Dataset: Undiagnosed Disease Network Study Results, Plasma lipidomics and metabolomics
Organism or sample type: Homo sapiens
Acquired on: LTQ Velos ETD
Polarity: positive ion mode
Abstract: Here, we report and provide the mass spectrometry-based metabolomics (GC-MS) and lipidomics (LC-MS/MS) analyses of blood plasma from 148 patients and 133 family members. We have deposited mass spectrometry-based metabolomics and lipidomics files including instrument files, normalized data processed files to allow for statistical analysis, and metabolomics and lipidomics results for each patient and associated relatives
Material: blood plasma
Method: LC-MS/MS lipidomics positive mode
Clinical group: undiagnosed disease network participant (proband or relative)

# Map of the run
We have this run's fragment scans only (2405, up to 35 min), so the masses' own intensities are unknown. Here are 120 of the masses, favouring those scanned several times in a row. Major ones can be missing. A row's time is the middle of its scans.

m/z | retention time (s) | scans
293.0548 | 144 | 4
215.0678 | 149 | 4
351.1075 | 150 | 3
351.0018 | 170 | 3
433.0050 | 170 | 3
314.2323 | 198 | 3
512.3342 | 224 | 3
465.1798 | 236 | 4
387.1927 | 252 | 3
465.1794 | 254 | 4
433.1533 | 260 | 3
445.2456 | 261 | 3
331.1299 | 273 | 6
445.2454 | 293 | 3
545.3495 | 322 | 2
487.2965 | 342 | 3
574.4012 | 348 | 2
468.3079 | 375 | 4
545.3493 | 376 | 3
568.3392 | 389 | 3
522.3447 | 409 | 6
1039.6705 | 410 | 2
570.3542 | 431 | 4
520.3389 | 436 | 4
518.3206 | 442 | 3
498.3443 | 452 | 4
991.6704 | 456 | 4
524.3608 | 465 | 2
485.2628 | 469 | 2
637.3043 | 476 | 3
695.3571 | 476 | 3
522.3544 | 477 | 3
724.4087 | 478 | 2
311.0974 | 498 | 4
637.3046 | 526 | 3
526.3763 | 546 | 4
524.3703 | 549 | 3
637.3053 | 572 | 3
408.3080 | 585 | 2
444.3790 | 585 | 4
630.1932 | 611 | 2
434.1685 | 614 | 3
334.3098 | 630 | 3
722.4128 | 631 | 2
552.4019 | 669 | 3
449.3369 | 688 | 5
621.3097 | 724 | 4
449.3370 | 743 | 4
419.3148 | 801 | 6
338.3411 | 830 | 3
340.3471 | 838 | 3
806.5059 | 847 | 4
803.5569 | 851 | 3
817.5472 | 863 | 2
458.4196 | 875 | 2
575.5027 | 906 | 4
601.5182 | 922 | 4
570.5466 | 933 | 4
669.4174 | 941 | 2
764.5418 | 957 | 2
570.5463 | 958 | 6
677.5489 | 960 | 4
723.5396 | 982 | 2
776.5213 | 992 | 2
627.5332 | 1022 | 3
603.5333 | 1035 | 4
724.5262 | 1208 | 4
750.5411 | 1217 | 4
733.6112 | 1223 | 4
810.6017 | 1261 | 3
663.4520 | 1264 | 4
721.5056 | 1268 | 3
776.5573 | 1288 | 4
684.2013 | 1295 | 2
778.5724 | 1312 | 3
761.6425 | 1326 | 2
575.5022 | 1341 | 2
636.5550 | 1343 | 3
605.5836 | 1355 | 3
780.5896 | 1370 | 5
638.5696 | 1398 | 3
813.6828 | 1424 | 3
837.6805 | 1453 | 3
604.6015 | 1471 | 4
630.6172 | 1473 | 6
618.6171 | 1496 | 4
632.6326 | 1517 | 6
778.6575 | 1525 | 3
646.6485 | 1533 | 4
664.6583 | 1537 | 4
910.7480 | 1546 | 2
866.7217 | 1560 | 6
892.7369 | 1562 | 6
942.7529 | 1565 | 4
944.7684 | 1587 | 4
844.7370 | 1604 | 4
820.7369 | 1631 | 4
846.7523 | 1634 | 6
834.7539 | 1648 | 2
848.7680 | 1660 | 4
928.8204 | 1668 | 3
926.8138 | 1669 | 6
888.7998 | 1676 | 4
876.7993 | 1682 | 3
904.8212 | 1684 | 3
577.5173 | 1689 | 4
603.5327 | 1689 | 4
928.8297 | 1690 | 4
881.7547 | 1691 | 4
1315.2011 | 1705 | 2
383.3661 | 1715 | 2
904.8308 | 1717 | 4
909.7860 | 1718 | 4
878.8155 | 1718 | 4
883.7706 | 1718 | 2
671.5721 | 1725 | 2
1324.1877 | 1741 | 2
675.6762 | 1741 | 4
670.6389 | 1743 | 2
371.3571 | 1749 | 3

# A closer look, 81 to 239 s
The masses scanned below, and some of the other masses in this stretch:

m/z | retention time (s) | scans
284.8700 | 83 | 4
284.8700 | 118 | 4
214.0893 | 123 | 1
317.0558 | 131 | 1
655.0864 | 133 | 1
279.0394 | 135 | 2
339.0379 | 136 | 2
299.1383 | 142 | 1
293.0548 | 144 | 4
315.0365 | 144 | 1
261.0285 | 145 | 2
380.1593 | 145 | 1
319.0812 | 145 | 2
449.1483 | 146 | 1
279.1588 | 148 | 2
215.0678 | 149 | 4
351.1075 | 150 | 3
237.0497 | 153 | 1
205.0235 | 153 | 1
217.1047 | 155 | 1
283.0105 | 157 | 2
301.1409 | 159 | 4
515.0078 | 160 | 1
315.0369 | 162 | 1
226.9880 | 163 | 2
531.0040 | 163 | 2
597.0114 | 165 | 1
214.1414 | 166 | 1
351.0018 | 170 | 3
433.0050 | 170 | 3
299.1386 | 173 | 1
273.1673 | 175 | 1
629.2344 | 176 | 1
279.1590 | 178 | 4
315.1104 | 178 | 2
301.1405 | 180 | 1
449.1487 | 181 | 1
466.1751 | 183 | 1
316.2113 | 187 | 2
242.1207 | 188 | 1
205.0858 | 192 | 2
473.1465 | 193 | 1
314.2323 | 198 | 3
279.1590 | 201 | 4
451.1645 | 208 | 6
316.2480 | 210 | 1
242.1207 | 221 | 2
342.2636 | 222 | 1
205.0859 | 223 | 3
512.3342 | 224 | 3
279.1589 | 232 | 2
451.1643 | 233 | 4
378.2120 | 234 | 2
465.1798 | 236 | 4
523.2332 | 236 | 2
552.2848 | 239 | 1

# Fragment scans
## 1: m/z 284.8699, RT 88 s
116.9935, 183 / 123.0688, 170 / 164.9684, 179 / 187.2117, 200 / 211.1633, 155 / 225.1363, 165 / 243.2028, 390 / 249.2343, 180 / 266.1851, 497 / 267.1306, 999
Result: Likely inorganic or metal-containing ion. A better scan would help confirm this. (p = 0.78)

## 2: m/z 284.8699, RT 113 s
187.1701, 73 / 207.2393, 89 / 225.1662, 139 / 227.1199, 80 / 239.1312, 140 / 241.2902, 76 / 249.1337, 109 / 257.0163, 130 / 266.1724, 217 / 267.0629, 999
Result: Likely inorganic or metal-containing ion. A better scan would help confirm this. (p = 0.78)

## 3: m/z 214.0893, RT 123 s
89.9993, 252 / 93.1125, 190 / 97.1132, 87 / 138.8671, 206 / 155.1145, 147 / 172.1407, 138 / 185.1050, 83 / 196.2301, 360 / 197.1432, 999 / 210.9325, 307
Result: Tentative composition C10H16NO2S+. A better scan would help confirm this. Some main peaks are unassigned, so the spectrum may be mixed.

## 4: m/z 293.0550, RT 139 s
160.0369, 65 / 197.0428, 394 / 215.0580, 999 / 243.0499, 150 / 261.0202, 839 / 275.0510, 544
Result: Likely inorganic or metal-containing ion. A better scan would help confirm this. (p = 0.78)

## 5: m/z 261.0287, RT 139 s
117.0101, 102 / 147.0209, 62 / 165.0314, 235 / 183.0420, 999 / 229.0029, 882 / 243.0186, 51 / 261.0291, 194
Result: Likely metal adduct ion. (p = 0.72)

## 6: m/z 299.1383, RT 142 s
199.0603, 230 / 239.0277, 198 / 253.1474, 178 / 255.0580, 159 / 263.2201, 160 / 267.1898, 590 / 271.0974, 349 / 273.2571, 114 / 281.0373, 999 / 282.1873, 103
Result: Tentative composition C17H19N2O3+. A better scan would help confirm this. Some main peaks are unassigned, so the spectrum may be mixed.

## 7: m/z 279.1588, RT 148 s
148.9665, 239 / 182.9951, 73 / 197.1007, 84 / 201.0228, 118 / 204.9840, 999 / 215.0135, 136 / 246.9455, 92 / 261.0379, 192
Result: Ion formula C16H23O4+; adduct and structure open. A better scan would help confirm this. Some main peaks are unassigned, so the spectrum may be mixed.

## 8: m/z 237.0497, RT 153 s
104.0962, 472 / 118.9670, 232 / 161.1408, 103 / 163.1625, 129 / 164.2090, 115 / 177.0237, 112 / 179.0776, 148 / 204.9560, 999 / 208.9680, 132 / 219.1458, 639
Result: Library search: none. No confident formula.

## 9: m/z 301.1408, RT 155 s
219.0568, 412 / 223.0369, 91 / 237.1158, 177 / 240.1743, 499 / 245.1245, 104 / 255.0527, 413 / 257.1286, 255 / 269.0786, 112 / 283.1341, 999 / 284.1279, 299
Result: Tentative composition C16H22NaO4+. A better scan would help confirm this. Some main peaks are unassigned, so the spectrum may be mixed.

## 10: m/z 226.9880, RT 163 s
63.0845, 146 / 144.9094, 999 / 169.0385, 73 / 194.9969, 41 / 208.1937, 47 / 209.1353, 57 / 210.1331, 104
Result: Reads as salt cluster ion (C4H7O5Na4+). A better scan would help confirm this. (p = 0.95)

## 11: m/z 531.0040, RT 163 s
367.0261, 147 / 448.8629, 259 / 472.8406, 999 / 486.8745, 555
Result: Likely inorganic or metal-containing ion. (p = 0.65)

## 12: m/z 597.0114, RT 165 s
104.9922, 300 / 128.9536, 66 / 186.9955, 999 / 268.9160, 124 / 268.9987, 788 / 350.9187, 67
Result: Reads as salt cluster ion (C14H21O14Na8+). (p = 0.94)

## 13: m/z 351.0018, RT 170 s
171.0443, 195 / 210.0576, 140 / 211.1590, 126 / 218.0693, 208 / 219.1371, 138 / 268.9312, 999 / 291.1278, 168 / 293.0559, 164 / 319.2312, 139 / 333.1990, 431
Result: Reads as salt cluster ion (C8H12O8Na5+). A better scan would help confirm this. (p = 0.94)

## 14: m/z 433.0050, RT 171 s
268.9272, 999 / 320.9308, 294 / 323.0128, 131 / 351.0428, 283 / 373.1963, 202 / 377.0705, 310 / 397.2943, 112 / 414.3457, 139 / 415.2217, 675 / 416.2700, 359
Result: Reads as salt cluster ion (C10H15O10Na6+). A better scan would help confirm this. (p = 0.83)

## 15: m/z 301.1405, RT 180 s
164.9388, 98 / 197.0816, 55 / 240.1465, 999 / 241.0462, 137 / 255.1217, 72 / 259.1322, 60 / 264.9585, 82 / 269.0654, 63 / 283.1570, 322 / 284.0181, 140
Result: Ion formula C16H22NaO4+; adduct and structure open. This ion alone may not settle the call.

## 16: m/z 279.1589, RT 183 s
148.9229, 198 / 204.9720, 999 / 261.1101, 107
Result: Ion formula C16H23O4+; adduct and structure open. A better scan would help confirm this. Some main peaks are unassigned, so the spectrum may be mixed.

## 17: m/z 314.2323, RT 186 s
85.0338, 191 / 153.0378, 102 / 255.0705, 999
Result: Tentative composition C17H32NO4+. A better scan would help confirm this. Some main peaks are unassigned, so the spectrum may be mixed.

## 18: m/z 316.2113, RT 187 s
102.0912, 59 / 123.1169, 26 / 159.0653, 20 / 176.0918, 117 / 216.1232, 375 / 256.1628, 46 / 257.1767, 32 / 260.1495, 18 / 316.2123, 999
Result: C16H30NO5+; most likely C16H29NO5 as [M+H]+. No structure assigned. (p = 0.77).
Possible structures for C16H29NO5 [M+H]+ (probability): COC(=O)CCC(=O)OCCN1C(C)(C)CC(O)CC1(C)C 0.37; C=C(CC(=O)OC)OOCCN1C(C)(C)CC(O)CC1(C)C 0.17; none of these 0.46
Assigned peaks: 316.2123: C16H30NO5+ precursor; 260.1495: C12H22NO5+ (loss of C4H8); 216.1232: C10H18NO4+ (loss of C6H12O); 176.0918: C7H14NO4+ (loss of C9H16O); 159.0653: C7H11O4+ (loss of C9H19NO); 123.1169: C9H15+ (loss of C7H15NO5); 102.0912: C5H12NO+

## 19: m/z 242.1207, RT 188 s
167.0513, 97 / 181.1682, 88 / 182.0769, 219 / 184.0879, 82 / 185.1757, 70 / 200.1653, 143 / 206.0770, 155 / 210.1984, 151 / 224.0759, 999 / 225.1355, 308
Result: Tentative composition C12H20NO2S+. A better scan would help confirm this. Some main peaks are unassigned, so the spectrum may be mixed.

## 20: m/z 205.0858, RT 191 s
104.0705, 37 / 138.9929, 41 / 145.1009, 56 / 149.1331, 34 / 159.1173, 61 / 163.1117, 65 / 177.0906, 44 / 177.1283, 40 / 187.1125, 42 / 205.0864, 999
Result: Tentative composition C12H13O3+. A better scan would help confirm this.

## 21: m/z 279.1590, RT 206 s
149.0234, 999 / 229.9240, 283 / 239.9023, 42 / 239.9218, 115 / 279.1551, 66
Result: Tentatively Dibutyl phthalate, CCCCOC(=O)c1ccccc1C(=O)OCCCC or a related isomer (C16H22O4, [M+H]+). (p = 0.60).
Assigned peaks: 149.0234: C8H5O3+ (loss of C8H18O)

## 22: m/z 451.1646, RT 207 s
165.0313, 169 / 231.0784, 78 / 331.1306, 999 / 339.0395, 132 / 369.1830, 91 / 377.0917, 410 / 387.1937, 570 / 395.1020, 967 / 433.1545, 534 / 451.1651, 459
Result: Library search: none. Formula candidates: C19H33O8P2+, score 0.16. Neutral losses: H2O to 433.1545, C4H8 to 395.1020.

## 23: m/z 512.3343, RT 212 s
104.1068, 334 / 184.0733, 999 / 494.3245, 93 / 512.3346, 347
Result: Tentatively the lipid LPC 16:0;O (C24H50NO8P, [M+H]+). (p = 0.99).
Assigned peaks: 512.3346: C24H51NO8P+ precursor; 494.3245: C24H49NO7P+ (loss of H2O); 184.0733: C5H15NO4P+; 104.1068: C5H14NO+

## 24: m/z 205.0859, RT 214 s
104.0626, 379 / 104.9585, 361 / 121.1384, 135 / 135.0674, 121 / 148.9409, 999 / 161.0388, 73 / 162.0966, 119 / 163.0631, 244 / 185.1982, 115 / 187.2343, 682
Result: Tentative composition C12H13O3+. A better scan would help confirm this. Some main peaks are unassigned, so the spectrum may be mixed.

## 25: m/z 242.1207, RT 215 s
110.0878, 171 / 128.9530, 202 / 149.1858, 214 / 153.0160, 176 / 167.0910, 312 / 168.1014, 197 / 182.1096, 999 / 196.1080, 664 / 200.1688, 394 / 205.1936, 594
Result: Tentative composition C12H20NO2S+. A better scan would help confirm this. Some main peaks are unassigned, so the spectrum may be mixed.

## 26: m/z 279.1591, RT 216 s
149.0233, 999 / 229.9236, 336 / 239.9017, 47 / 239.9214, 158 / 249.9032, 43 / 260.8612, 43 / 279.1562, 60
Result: Tentatively Dibutyl phthalate, CCCCOC(=O)c1ccccc1C(=O)OCCCC or a related isomer (C16H22O4, [M+H]+). (p = 0.61).
Assigned peaks: 279.1562: C16H23O4+ precursor; 149.0233: C8H5O3+ (loss of C8H18O)

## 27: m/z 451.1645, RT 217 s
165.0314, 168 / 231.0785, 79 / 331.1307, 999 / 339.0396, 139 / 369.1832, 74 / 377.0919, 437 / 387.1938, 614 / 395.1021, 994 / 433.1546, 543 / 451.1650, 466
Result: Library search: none. Formula candidates: C19H33O8P2+, score 0.32. Neutral losses: H2O to 433.1546, C4H8 to 395.1021.

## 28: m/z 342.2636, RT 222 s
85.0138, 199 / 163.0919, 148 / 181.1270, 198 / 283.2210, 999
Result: Tentative composition C19H36NO4+. A better scan would help confirm this. Some main peaks are unassigned, so the spectrum may be mixed.

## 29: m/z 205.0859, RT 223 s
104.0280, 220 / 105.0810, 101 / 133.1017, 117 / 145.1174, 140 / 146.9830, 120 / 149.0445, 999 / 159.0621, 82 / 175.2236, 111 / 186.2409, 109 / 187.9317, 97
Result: Tentative composition C12H13O3+. A better scan would help confirm this. Some main peaks are unassigned, so the spectrum may be mixed.

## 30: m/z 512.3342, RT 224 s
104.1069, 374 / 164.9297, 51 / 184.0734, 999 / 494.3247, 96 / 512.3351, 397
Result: Tentatively the lipid LPC 16:0;O (C24H50NO8P, [M+H]+). (p = 0.99).
Assigned peaks: 512.3351: C24H51NO8P+ precursor; 494.3247: C24H49NO7P+ (loss of H2O); 184.0734: C5H15NO4P+; 104.1069: C5H14NO+

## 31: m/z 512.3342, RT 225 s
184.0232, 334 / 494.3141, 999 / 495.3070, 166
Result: Ion formula C24H51NO8P+; adduct and structure open. A better scan would help confirm this. Some main peaks are unassigned, so the spectrum may be mixed.

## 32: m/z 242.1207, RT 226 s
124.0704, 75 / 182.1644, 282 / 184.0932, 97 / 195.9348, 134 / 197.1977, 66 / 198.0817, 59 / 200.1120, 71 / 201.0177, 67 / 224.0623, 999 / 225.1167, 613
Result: Tentative composition C12H20NO2S+. A better scan would help confirm this. Some main peaks are unassigned, so the spectrum may be mixed.

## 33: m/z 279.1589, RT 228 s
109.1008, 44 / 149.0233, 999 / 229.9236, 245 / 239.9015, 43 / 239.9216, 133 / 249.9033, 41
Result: Tentatively Dibutyl phthalate, CCCCOC(=O)c1ccccc1C(=O)OCCCC or a related isomer (C16H22O4, [M+H]+). (p = 0.60).
Assigned peaks: 149.0233: C8H5O3+ (loss of C8H18O); 109.1008: C8H13+ (loss of C8H10O4)

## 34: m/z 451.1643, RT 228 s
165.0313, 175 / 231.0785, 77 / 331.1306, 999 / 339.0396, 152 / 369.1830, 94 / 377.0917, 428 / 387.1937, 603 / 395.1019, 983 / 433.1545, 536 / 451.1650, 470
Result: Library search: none. Formula candidates: C19H33O8P2+, score 0.36. Neutral losses: H2O to 433.1545, C4H8 to 395.1019.

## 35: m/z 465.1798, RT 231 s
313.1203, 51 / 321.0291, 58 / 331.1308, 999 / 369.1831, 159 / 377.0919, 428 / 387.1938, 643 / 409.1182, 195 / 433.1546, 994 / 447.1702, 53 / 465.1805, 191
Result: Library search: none. Formula candidates: C20H35O8P2+, score 0.40. Neutral losses: CH4O to 433.1546, C4H8 to 409.1182.

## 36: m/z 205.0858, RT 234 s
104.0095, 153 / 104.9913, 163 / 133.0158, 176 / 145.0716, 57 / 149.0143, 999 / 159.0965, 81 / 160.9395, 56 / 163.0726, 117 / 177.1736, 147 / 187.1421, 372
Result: Tentative composition C12H13O3+. A better scan would help confirm this. Some main peaks are unassigned, so the spectrum may be mixed.

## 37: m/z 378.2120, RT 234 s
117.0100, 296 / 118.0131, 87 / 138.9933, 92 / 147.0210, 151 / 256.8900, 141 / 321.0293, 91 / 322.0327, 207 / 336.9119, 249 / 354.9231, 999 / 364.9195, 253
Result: Tentative composition C17H32NO8+. A better scan would help confirm this.

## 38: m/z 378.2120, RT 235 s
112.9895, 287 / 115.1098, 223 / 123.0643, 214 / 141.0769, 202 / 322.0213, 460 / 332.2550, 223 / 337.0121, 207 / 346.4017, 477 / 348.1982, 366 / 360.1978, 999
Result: Tentative composition C17H32NO8+. A better scan would help confirm this. Some main peaks are unassigned, so the spectrum may be mixed.

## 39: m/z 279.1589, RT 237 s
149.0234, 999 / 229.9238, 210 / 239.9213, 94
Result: C16H23O4+; most likely C16H22O4 as [M+H]+. No structure assigned. A better scan would help confirm this. (p = 0.92).
Possible structures for C16H22O4 [M+H]+ (probability): Dibutyl phthalate, CCCCOC(=O)c1ccccc1C(=O)OCCCC 0.45; Diisobutyl phthalate, CC(C)COC(=O)c1ccccc1C(=O)OCC(C)C 0.05; none of these 0.50
Assigned peaks: 149.0234: C8H5O3+ (loss of C8H18O)

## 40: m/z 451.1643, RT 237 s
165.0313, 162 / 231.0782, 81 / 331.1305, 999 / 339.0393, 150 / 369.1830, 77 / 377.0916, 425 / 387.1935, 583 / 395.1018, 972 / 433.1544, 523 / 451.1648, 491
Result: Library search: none. Formula candidates: C19H33O8P2+, score 0.38. Neutral losses: H2O to 433.1544, C4H8 to 395.1018.

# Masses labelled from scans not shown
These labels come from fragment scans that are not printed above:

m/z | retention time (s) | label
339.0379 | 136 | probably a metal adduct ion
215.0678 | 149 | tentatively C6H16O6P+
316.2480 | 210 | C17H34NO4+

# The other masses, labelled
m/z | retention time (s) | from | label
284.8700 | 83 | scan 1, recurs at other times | probably an inorganic or metal-containing ion (perhaps background, or a peak's tail)
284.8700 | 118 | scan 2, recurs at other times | probably an inorganic or metal-containing ion (perhaps background, or a peak's tail)
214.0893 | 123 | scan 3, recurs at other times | tentatively C10H16NO2S+ (the spectrum may be mixed) (perhaps background, or a peak's tail)
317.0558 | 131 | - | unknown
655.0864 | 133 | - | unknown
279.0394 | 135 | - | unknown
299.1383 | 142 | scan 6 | tentatively C17H19N2O3+ (the spectrum may be mixed)
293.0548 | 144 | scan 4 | probably an inorganic or metal-containing ion
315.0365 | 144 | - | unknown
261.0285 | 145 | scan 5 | probably a metal adduct ion
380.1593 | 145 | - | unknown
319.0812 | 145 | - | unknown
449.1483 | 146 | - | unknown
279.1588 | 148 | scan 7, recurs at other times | probably C16H23O4+ (the spectrum may be mixed) (perhaps background, or a peak's tail)
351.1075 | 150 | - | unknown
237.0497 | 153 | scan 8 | unknown
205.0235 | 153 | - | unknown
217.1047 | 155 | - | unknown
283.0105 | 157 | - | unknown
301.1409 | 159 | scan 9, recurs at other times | tentatively C16H22NaO4+ (the spectrum may be mixed) (perhaps background, or a peak's tail)
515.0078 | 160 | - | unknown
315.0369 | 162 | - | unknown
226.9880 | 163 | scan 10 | probably a salt cluster ion
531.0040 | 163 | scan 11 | probably an inorganic or metal-containing ion
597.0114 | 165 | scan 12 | probably a salt cluster ion
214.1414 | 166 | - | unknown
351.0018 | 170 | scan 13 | probably a salt cluster ion
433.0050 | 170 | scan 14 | probably a salt cluster ion
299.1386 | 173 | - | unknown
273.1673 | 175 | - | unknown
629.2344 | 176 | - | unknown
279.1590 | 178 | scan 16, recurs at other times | probably C16H23O4+ (the spectrum may be mixed) (perhaps background, or a peak's tail)
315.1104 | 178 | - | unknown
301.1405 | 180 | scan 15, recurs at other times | probably C16H22NaO4+ (perhaps background, or a peak's tail)
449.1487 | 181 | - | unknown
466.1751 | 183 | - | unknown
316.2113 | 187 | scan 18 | probably C16H29NO5 [M+H]+
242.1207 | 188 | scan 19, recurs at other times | tentatively C12H20NO2S+ (the spectrum may be mixed) (perhaps background, or a peak's tail)
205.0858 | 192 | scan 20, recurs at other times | tentatively C12H13O3+ (perhaps background, or a peak's tail)
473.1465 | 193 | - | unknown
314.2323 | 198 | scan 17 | tentatively C17H32NO4+ (the spectrum may be mixed)
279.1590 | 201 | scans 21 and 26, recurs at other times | tentatively Dibutyl phthalate or an isomer, C16H22O4 [M+H]+, usually a lab contaminant (perhaps background, or a peak's tail)
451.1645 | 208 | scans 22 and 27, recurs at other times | unknown (perhaps background, or a peak's tail)
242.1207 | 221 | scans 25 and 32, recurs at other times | tentatively C12H20NO2S+ (the spectrum may be mixed) (perhaps background, or a peak's tail)
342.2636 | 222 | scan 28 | tentatively C19H36NO4+ (the spectrum may be mixed)
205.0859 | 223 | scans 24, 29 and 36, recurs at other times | tentatively C12H13O3+ (the spectrum may be mixed) (perhaps background, or a peak's tail)
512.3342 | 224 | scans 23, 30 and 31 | tentatively LPC 16:0;O, C24H50NO8P [M+H]+
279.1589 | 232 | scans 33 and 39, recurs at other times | tentatively Dibutyl phthalate or an isomer, C16H22O4 [M+H]+, usually a lab contaminant (perhaps background, or a peak's tail)
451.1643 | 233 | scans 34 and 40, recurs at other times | unknown (perhaps background, or a peak's tail)
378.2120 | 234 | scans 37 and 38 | tentatively C17H32NO8+
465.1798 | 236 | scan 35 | unknown
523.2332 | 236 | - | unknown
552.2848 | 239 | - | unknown